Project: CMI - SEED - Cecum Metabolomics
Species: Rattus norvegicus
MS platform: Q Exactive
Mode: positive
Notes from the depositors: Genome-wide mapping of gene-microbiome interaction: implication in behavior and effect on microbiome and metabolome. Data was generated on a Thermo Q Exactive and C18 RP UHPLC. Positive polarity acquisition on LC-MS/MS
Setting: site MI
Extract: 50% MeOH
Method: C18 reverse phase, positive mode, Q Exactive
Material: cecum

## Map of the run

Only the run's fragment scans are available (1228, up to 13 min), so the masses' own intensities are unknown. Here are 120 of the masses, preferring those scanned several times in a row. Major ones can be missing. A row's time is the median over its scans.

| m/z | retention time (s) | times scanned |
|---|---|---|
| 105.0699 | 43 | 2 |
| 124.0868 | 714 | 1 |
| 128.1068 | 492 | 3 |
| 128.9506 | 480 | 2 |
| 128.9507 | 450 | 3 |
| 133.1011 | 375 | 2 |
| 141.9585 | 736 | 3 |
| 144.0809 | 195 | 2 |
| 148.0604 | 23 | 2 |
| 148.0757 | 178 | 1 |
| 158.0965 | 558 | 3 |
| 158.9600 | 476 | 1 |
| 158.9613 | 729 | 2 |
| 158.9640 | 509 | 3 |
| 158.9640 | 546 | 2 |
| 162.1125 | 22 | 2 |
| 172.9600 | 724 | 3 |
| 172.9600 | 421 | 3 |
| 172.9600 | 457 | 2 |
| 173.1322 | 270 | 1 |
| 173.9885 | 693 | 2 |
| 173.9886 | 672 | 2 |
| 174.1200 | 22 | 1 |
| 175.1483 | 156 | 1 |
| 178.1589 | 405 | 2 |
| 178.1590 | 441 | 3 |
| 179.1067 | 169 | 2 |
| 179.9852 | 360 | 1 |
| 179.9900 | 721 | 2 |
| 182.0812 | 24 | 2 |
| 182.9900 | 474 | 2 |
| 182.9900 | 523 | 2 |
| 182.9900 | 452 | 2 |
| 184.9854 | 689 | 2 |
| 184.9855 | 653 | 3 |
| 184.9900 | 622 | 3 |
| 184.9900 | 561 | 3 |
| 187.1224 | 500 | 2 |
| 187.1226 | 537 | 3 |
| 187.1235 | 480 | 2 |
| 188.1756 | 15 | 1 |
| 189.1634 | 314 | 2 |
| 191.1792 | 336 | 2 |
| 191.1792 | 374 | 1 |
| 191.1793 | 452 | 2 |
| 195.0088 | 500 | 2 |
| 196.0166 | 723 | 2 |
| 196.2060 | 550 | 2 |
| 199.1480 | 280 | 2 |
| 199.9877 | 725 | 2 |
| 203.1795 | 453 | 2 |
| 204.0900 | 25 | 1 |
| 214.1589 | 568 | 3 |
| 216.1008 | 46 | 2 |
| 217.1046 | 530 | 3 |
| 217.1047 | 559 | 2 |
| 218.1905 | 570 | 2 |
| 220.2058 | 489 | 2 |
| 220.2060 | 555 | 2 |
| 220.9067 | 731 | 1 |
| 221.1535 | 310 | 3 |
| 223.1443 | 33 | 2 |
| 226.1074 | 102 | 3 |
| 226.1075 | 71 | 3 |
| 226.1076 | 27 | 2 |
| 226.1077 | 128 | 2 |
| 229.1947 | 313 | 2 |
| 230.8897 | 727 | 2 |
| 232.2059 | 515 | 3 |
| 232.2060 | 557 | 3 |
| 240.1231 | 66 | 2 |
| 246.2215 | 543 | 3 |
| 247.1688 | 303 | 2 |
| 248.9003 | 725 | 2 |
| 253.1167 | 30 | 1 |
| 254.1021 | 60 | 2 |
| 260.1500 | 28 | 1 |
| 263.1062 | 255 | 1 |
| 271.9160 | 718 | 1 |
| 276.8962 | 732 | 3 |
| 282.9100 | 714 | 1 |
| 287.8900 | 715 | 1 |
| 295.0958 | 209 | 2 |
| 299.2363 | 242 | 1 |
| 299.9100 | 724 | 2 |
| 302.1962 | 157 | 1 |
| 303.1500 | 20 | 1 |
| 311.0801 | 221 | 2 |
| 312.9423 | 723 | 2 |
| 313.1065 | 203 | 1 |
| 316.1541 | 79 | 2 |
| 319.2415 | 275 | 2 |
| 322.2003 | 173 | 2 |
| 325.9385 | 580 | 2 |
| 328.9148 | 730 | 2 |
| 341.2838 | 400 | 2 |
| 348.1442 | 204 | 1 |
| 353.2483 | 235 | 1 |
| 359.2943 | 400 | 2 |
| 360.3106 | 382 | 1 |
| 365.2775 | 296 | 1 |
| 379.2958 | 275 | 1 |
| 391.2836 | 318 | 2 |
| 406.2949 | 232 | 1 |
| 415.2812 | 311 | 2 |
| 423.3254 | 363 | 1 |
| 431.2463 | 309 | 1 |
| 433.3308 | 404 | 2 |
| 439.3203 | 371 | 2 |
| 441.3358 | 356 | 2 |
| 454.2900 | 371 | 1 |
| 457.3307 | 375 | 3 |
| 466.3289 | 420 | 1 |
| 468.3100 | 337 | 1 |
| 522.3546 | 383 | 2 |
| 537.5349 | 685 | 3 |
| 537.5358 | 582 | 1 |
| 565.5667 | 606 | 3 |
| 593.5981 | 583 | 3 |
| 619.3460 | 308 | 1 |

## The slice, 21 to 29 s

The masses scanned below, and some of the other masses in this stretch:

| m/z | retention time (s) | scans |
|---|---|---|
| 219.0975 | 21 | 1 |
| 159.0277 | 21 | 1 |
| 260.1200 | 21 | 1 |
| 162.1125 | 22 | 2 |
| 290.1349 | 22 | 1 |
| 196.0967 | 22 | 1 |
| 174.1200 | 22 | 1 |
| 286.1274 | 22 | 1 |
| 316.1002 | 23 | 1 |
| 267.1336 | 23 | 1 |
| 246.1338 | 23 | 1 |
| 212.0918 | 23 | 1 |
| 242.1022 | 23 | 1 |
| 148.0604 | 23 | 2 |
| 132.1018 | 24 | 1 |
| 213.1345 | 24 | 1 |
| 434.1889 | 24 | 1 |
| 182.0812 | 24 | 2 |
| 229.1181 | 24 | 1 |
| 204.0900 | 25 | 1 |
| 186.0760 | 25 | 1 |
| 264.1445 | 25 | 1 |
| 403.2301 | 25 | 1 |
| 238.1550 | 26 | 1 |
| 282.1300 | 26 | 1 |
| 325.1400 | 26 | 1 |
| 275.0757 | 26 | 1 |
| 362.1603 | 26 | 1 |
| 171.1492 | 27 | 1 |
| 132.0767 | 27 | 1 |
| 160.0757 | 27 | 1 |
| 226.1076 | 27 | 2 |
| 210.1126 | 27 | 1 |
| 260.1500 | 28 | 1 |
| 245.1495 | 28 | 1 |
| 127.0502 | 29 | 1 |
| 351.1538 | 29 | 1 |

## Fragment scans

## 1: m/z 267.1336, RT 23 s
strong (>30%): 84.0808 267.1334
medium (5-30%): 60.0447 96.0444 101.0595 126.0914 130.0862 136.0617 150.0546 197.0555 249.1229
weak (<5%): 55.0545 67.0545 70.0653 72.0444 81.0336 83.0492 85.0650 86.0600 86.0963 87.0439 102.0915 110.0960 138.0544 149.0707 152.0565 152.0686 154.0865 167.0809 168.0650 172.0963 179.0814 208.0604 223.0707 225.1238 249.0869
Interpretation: The ion is C13H19N2O4+. This ion alone may not settle the call. Estimated probability 0.96.
Peak assignments:
  267.1334: C13H19N2O4+ (precursor)
  249.1229: C13H17N2O3+ loss of H2O
  208.0604: C10H10NO4+ loss of C3H9N
  197.0555: C8H9N2O4+ loss of C5H10
  179.0814: C9H11N2O2+ loss of C4H8O2
  172.0963: C8H14NO3+ loss of C5H5NO
  168.0650: C8H10NO3+ loss of C5H9NO
  167.0809: C8H11N2O2+
  154.0865: C8H12NO2+
  150.0546: C8H8NO2+
  130.0862: C6H12NO2+
  126.0914: C7H12NO+
  110.0960: C7H12N+
  101.0595: C5H9O2+
  96.0444: C5H6NO+
  86.0963: C5H12N+
  86.0600: C4H8NO+
  85.0650: C5H9O+
  84.0808: C5H10N+
  83.0492: C5H7O+
  81.0336: C5H5O+
  70.0653: C4H8N+
  67.0545: C5H7+
  60.0447: C2H6NO+
  55.0545: C4H7+

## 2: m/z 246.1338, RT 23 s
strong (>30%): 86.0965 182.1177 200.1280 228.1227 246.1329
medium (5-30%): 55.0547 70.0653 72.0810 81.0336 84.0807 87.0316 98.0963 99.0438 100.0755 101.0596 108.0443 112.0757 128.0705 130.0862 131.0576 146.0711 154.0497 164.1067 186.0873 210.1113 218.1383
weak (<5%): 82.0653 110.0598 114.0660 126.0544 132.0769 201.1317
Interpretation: The ion is C11H20NO5+. Estimated probability 1.00. Class: Carboxylic acids and derivatives.
Peak assignments:
  246.1329: C11H20NO5+ (precursor)
  228.1227: C11H18NO4+ loss of H2O
  218.1383: C10H20NO4+ loss of CO
  200.1280: C10H18NO3+ loss of CH2O2
  182.1177: C10H16NO2+ loss of CH2O2 + H2O
  164.1067: C10H14NO+
  130.0862: C6H12NO2+
  128.0705: C6H10NO2+
  126.0544: C6H8NO2+
  112.0757: C6H10NO+
  108.0443: C6H6NO+
  101.0596: C5H9O2+
  100.0755: C5H10NO+
  99.0438: C5H7O2+
  98.0963: C6H12N+
  86.0965: C5H12N+
  84.0807: C5H10N+
  81.0336: C5H5O+
  72.0810: C4H10N+
  70.0653: C4H8N+
  55.0547: C4H7+

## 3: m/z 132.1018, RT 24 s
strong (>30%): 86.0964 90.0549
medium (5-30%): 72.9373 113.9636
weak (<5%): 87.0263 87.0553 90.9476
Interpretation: Ion C6H14NO2+, likely [M+H]+ of C6H13NO2; structure open. Estimated probability 0.99. Class: Carboxylic acids and derivatives.
Ranked candidates for C6H13NO2 [M+H]+:
  2-(propan-2-ylamino)propanoic acid, CC(C)NC(C)C(=O)O: 0.26
  Leucine, CC(C)CC(N)C(=O)O: 0.07
  none of these: 0.67
Peak assignments:
  90.0549: C3H8NO2+ loss of C3H6
  86.0964: C5H12N+ loss of CH2O2

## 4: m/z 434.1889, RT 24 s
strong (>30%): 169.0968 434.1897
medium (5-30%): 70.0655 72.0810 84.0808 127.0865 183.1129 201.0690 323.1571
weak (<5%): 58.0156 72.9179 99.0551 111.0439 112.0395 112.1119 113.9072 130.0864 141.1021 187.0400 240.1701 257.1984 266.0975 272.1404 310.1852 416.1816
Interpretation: Best ion formula, uncertain: C17H32N5O4S2+. Estimated probability 0.64.
Peak assignments:
  434.1897: C17H32N5O4S2+ (precursor)
  323.1571: C12H27N4O2S2+
  240.1701: C12H22N3O2+
  183.1129: C9H15N2O2+
  169.0968: C8H13N2O2+
  141.1021: C7H13N2O+
  130.0864: C6H12NO2+
  127.0865: C6H11N2O+
  112.1119: C7H14N+
  112.0395: C5H6NO2+
  111.0439: C6H7O2+
  99.0551: C4H7N2O+
  84.0808: C5H10N+
  72.0810: C4H10N+
  70.0655: C4H8N+

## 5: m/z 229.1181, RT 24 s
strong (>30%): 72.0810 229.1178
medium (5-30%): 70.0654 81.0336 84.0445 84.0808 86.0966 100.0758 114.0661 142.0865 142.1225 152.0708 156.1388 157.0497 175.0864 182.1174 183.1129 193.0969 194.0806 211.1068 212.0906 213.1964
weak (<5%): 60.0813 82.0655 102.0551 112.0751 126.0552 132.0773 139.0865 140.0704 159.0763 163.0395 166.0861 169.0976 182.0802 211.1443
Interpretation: The ion is C10H17N2O4+. Estimated probability 0.98. Class: Carboxylic acids and derivatives.
Peak assignments:
  229.1178: C10H17N2O4+ (precursor)
  211.1068: C10H15N2O3+ loss of H2O
  194.0806: C10H12NO3+ loss of H2O + NH3
  193.0969: C10H13N2O2+ loss of 2 H2O
  183.1129: C9H15N2O2+ loss of CH2O2
  182.0802: C9H12NO3+ loss of CH5NO
  175.0864: C10H11N2O+ loss of 3 H2O
  169.0976: C8H13N2O2+ loss of C2H4O2
  166.0861: C9H12NO2+ loss of CH5NO2
  159.0763: C6H11N2O3+ loss of C4H6O
  157.0497: C7H9O4+ loss of C3H8N2
  152.0708: C8H10NO2+ loss of C2H7NO2
  142.1225: C8H16NO+ loss of C2HNO3
  142.0865: C7H12NO2+ loss of C3H5NO2
  140.0704: C7H10NO2+ loss of C3H7NO2
  139.0865: C7H11N2O+ loss of C3H6O3
  126.0552: C6H8NO2+
  112.0751: C6H10NO+
  102.0551: C4H8NO2+
  100.0758: C5H10NO+
  86.0966: C5H12N+
  84.0808: C5H10N+
  84.0445: C4H6NO+
  82.0655: C5H8N+
  81.0336: C5H5O+
  72.0810: C4H10N+
  70.0654: C4H8N+
  60.0813: C3H10N+

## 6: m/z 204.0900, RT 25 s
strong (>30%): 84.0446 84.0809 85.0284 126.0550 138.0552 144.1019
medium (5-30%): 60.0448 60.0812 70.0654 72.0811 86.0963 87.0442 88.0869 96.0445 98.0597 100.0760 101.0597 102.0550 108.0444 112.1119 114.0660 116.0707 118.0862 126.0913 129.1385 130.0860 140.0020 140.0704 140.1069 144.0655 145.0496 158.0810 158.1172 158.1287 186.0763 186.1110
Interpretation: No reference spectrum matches. No formula scored well. By mass alone: 140.1069 C8H14NO+, 138.0552 C7H8NO2+, 126.0913 C7H12NO+, 114.0660 C4H8N3O+, 112.1119 C7H14N+, 100.0760 C5H10NO+, 98.0597 C5H8NO+, 96.0445 C5H6NO+, 88.0869 C3H10N3+, 86.0963 C5H12N+, 84.0809 C5H10N+, 84.0446 C4H6NO+, 72.0811 C4H10N+, 70.0654 C4H8N+, 60.0812 C3H10N+, 60.0448 C2H6NO+. Possible markers: 84.0809 (lysine or pipecolate immonium), 84.0446 (glutamate or glutamine fragment), 70.0654 (proline immonium).

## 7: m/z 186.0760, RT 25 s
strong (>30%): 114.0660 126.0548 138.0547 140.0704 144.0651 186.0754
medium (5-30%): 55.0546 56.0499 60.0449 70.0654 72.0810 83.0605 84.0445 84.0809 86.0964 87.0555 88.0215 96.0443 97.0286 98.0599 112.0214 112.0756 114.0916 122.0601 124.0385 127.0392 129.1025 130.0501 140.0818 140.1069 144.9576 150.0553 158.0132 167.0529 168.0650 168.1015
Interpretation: The ion is C8H12NO4+. Estimated probability 1.00.
Ranked candidates:
  N-acetylglucosamine, CC(=O)NC1C(O)OC(CO)C(O)C1O as [M+H-2H2O]+: 0.28
  CC(=O)NC1=CC(O)C(CO)OC1O as [M+H-H2O]+: 0.07
  CC(=O)NC1C2OCC(O2)C(O)C1O as [M+H-H2O]+: 0.06
  N-Acetyl-D-Mannosamine, CC(=O)NC(C=O)C(O)C(O)C(O)CO as [M+H-2H2O]+: 0.05
  CC(=O)NC1C(O)OC2COC1C2O as [M+H-H2O]+: 0.03
  none of these: 0.51
Peak assignments:
  186.0754: C8H12NO4+ (precursor)
  168.0650: C8H10NO3+ loss of H2O
  150.0553: C8H8NO2+ loss of 2 H2O
  144.0651: C6H10NO3+ loss of C2H2O
  140.0704: C7H10NO2+ loss of CH2O2
  138.0547: C7H8NO2+ loss of CH4O2
  130.0501: C5H8NO3+ loss of C3H4O
  127.0392: C6H7O3+ loss of C2H5NO
  126.0548: C6H8NO2+ loss of C2H4O2
  124.0385: C6H6NO2+ loss of C2H6O2
  122.0601: C7H8NO+ loss of CH2O2 + H2O
  114.0916: C6H12NO+ loss of C2O3
  112.0756: C6H10NO+ loss of C2H2O3
  98.0599: C5H8NO+ loss of C3H4O3
  97.0286: C5H5O2+ loss of C3H7NO2
  96.0443: C5H6NO+ loss of C3H6O3
  86.0964: C5H12N+ loss of C3O4
  84.0809: C5H10N+
  84.0445: C4H6NO+
  72.0810: C4H10N+
  70.0654: C4H8N+
  60.0449: C2H6NO+
  56.0499: C3H6N+
  55.0546: C4H7+

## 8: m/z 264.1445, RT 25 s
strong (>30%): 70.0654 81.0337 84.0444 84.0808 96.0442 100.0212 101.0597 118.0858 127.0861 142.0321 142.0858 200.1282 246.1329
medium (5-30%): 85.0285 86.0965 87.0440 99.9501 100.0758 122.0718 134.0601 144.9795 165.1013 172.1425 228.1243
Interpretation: Ion C11H22NO6+, likely [M+H]+ of C11H21NO6; structure open. Estimated probability 0.92. Class: Carboxylic acids and derivatives.
Ranked candidates for C11H21NO6 [M+H]+:
  CC(C)C(NCC(=O)C(O)C(O)C(C)O)C(=O)O (in silico): 0.12
  CC(C)C(NCC1(O)OC(C)C(O)C1O)C(=O)O (in silico): 0.03
  none of these: 0.85
Peak assignments:
  246.1329: C11H20NO5+ loss of H2O
  200.1282: C10H18NO3+ loss of CH2O2 + H2O
  142.0858: C7H12NO2+
  134.0601: C8H8NO+
  122.0718: C8H10O+•
  118.0858: C5H12NO2+
  101.0597: C5H9O2+
  100.0758: C5H10NO+
  96.0442: C5H6NO+
  87.0440: C4H7O2+
  86.0965: C5H12N+
  85.0285: C4H5O2+
  84.0808: C5H10N+
  84.0444: C4H6NO+
  81.0337: C5H5O+
  70.0654: C4H8N+

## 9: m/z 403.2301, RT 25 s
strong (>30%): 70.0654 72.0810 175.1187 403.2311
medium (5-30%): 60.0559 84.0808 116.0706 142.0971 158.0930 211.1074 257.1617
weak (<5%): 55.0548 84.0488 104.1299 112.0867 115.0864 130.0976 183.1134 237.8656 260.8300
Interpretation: Ion C16H31N6O6+, likely [M+H]+ of C16H30N6O6; structure open. Estimated probability 0.99.
Peak assignments:
  403.2311: C16H31N6O6+ (precursor)
  211.1074: C10H15N2O3+
  175.1187: C6H15N4O2+
  158.0930: C6H12N3O2+
  142.0971: C6H12N3O+
  130.0976: C5H12N3O+
  116.0706: C5H10NO2+
  115.0864: C5H11N2O+
  84.0808: C5H10N+
  72.0810: C4H10N+
  70.0654: C4H8N+

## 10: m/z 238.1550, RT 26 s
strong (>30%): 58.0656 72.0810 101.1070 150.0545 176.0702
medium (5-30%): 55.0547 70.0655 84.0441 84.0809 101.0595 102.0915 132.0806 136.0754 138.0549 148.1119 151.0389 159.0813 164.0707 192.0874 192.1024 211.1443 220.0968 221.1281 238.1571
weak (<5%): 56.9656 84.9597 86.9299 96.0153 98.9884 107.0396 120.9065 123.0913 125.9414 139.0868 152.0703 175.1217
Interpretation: The ion is C12H20N3O2+. Estimated probability 0.92.
Peak assignments:
  238.1571: C12H20N3O2+ (precursor)
  221.1281: C12H17N2O2+ loss of NH3
  211.1443: C11H19N2O2+ loss of HCN
  192.1024: C11H14NO2+ loss of CH6N2
  164.0707: C9H10NO2+ loss of C3H10N2
  159.0813: C11H11O+
  152.0703: C8H10NO2+ loss of C4H10N2
  150.0545: C8H8NO2+ loss of C4H12N2
  148.1119: C10H14N+ loss of C2H6N2O2
  139.0868: C7H11N2O+ loss of C5H9NO
  138.0549: C7H8NO2+
  136.0754: C8H10NO+
  132.0806: C9H10N+
  123.0913: C7H11N2+
  102.0915: C5H12NO+
  101.1070: C5H13N2+
  101.0595: C5H9O2+
  84.0809: C5H10N+
  84.0441: C4H6NO+
  72.0810: C4H10N+
  70.0655: C4H8N+
  58.0656: C3H8N+
  55.0547: C4H7+

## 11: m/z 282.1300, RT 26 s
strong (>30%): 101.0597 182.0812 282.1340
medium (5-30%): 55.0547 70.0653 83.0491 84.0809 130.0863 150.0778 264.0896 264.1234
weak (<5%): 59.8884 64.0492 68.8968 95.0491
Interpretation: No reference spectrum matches. No formula scored well. By mass alone: 150.0778 C6H8N5+, 130.0863 C6H12NO2+, 101.0597 C5H9O2+, 95.0491 C6H7O+, 84.0809 C5H10N+, 83.0491 C5H7O+, 70.0653 C4H8N+, 55.0547 C4H7+. Possible markers: 84.0809 (lysine or pipecolate immonium), 70.0653 (proline immonium).

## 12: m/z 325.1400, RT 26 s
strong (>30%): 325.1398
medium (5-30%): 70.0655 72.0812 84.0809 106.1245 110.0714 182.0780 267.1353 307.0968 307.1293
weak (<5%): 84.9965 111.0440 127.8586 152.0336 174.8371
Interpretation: Best ion formula, uncertain: C15H21N2O6+. A better scan would help confirm this. Estimated probability 0.71.
Peak assignments:
  325.1398: C15H21N2O6+ (precursor)
  307.1293: C15H19N2O5+ loss of H2O
  152.0336: C7H6NO3+
  111.0440: C6H7O2+
  84.0809: C5H10N+
  72.0812: C4H10N+
  70.0655: C4H8N+

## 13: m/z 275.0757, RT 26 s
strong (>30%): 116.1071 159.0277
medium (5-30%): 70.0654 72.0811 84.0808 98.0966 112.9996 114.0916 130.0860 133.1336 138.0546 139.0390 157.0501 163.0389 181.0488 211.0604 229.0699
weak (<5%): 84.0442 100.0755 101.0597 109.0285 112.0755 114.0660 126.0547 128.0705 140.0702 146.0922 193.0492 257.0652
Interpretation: Tentatively Deoxyinosine, O=c1[nH]cnc2c1ncn2C1CC(O)C(CO)O1 (C10H12N4O4, [M+Na]+). Estimated probability 0.57.
Ranked candidates for C10H12N4O4 [M+Na]+:
  Deoxyinosine, O=c1[nH]cnc2c1ncn2C1CC(O)C(CO)O1: 0.57
  none of these: 0.43
Peak assignments:
  257.0652: C10H10N4NaO3+ loss of H2O
  229.0699: C9H10N4NaO2+ loss of CH2O2
  159.0277: C5H4N4NaO+
  140.0702: C7H10NO2+
  139.0390: C7H7O3+
  138.0546: C7H8NO2+
  128.0705: C6H10NO2+
  126.0547: C6H8NO2+
  101.0597: C5H9O2+
  84.0808: C5H10N+
  72.0811: C4H10N+
  70.0654: C4H8N+

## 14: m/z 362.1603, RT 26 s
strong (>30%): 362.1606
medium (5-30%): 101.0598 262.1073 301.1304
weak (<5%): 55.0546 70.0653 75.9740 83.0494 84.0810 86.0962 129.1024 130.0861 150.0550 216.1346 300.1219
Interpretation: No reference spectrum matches. Candidate ion formulas, none certain: C19H24NO6+ 0.51. Under C19H24NO6+: fragment formulas: 300.1219 C17H18NO4+, 262.1073 C14H16NO4+, 150.0550 C8H8NO2+, 101.0598 C5H9O2+, 83.0494 C5H7O+, 55.0546 C4H7+.

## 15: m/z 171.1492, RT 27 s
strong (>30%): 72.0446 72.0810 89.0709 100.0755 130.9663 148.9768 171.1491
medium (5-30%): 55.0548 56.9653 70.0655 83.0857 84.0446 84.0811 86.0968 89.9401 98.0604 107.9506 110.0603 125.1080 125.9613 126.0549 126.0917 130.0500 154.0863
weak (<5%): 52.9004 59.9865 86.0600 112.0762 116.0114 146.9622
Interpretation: Tentatively 3-Cyclohexyl-1,1-dimethylurea, CN(C)C(=O)NC1CCCCC1 (C9H18N2O, [M+H]+). Estimated probability 0.56.
Ranked candidates for C9H18N2O [M+H]+:
  3-Cyclohexyl-1,1-dimethylurea, CN(C)C(=O)NC1CCCCC1: 0.56
  none of these: 0.44
Peak assignments:
  171.1491: C9H19N2O+ (precursor)
  126.0917: C7H12NO+ loss of C2H7N
  125.1080: C7H13N2+ loss of C2H6O
  112.0762: C6H10NO+ loss of C3H9N
  100.0755: C5H10NO+ loss of C4H9N
  98.0604: C5H8NO+ loss of C4H11N
  89.0709: C3H9N2O+ loss of C6H10
  86.0968: C5H12N+ loss of C4H7NO
  86.0600: C4H8NO+ loss of C5H11N
  84.0811: C5H10N+ loss of C4H9NO
  84.0446: C4H6NO+ loss of C5H13N
  83.0857: C6H11+ loss of C3H8N2O
  72.0810: C4H10N+ loss of C5H9NO
  72.0446: C3H6NO+ loss of C6H13N
  70.0655: C4H8N+
  55.0548: C4H7+

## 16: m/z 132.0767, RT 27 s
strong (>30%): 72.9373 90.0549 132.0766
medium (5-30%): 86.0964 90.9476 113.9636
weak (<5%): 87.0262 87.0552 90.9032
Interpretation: Likely Creatine, CN(CC(=O)O)C(=N)N (C4H9N3O2, [M+H]+).

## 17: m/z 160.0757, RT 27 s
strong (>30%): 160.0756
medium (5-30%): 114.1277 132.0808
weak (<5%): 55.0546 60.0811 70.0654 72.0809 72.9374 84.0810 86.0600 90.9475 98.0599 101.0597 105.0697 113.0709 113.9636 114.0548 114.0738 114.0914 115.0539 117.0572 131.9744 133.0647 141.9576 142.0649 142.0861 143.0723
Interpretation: Ion C10H10NO+, likely [M+H]+ of C10H9NO; structure open.

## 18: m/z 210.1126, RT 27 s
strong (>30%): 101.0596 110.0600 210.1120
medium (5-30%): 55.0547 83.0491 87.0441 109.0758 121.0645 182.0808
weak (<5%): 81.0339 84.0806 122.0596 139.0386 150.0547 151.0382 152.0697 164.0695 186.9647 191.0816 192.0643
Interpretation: The ion is C11H16NO3+. Estimated probability 0.99.
Ranked candidates for C11H15NO3 [M+H]+:
  5-(4-methyl-2-oxo-1-pyridinyl)pentanoic acid, Cc1ccn(CCCCC(=O)O)c(=O)c1: 0.06
  5-(3-methyl-2-oxo-1-pyridinyl)pentanoic acid, Cc1cccn(CCCCC(=O)O)c1=O: 0.04
  none of these: 0.90
Peak assignments:
  210.1120: C11H16NO3+ (precursor)
  182.0808: C9H12NO3+ loss of C2H4
  152.0697: C8H10NO2+ loss of C3H6O
  150.0547: C8H8NO2+ loss of C3H8O
  139.0386: C7H7O3+ loss of C4H9N
  121.0645: C8H9O+ loss of C3H7NO2
  110.0600: C6H8NO+
  101.0596: C5H9O2+
  87.0441: C4H7O2+
  84.0806: C5H10N+
  83.0491: C5H7O+
  55.0547: C4H7+

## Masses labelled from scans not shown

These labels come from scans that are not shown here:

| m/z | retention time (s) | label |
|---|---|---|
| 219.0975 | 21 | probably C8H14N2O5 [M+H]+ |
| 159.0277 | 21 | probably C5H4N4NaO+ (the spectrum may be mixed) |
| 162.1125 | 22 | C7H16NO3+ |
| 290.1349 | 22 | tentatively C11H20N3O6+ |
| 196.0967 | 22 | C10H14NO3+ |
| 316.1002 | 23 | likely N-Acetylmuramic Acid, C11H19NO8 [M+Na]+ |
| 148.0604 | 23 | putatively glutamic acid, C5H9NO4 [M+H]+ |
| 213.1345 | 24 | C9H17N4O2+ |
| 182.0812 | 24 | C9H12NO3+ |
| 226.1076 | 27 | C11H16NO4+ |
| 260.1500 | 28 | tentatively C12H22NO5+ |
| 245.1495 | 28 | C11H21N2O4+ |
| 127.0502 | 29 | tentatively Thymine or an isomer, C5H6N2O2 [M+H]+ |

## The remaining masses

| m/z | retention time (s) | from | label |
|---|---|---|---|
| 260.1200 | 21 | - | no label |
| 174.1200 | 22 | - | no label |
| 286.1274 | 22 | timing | probably [M+Na]+ of the molecule that gives 264.1445 (C11H21NO6) |
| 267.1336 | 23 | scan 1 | probably C13H19N2O4+ |
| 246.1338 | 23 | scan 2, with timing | probably [M+H-H2O]+ of the molecule that gives 264.1445 (C11H21NO6) |
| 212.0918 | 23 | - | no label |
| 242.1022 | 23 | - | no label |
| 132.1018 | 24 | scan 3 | probably C6H13NO2 [M+H]+ |
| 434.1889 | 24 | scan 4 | tentatively C17H32N5O4S2+ |
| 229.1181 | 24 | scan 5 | C10H17N2O4+ |
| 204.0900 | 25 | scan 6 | no label |
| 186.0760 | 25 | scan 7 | C8H12NO4+ |
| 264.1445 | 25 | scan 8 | probably C11H21NO6 [M+H]+ |
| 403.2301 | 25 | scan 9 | probably C16H30N6O6 [M+H]+ |
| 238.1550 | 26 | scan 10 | C12H20N3O2+ |
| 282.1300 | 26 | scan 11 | no label |
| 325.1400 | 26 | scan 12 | tentatively C15H21N2O6+ |
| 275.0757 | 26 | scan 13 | tentatively Deoxyinosine, C10H12N4O4 [M+Na]+ |
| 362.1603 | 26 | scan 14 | no label |
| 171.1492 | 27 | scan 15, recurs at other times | tentatively 3-Cyclohexyl-1,1-dimethylurea, C9H18N2O [M+H]+ (perhaps background, or a peak's tail) |
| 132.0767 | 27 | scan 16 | likely Creatine, C4H9N3O2 [M+H]+ |
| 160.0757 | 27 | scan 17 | probably C10H9NO [M+H]+ |
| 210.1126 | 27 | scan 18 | C11H16NO3+ |
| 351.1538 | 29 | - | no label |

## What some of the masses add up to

- At 25 s, 3 masses probably come from one molecule, C11H21NO6: 264.1445 [M+H]+, 286.1274 [M+Na]+ and 246.1338 [M+H-H2O]+.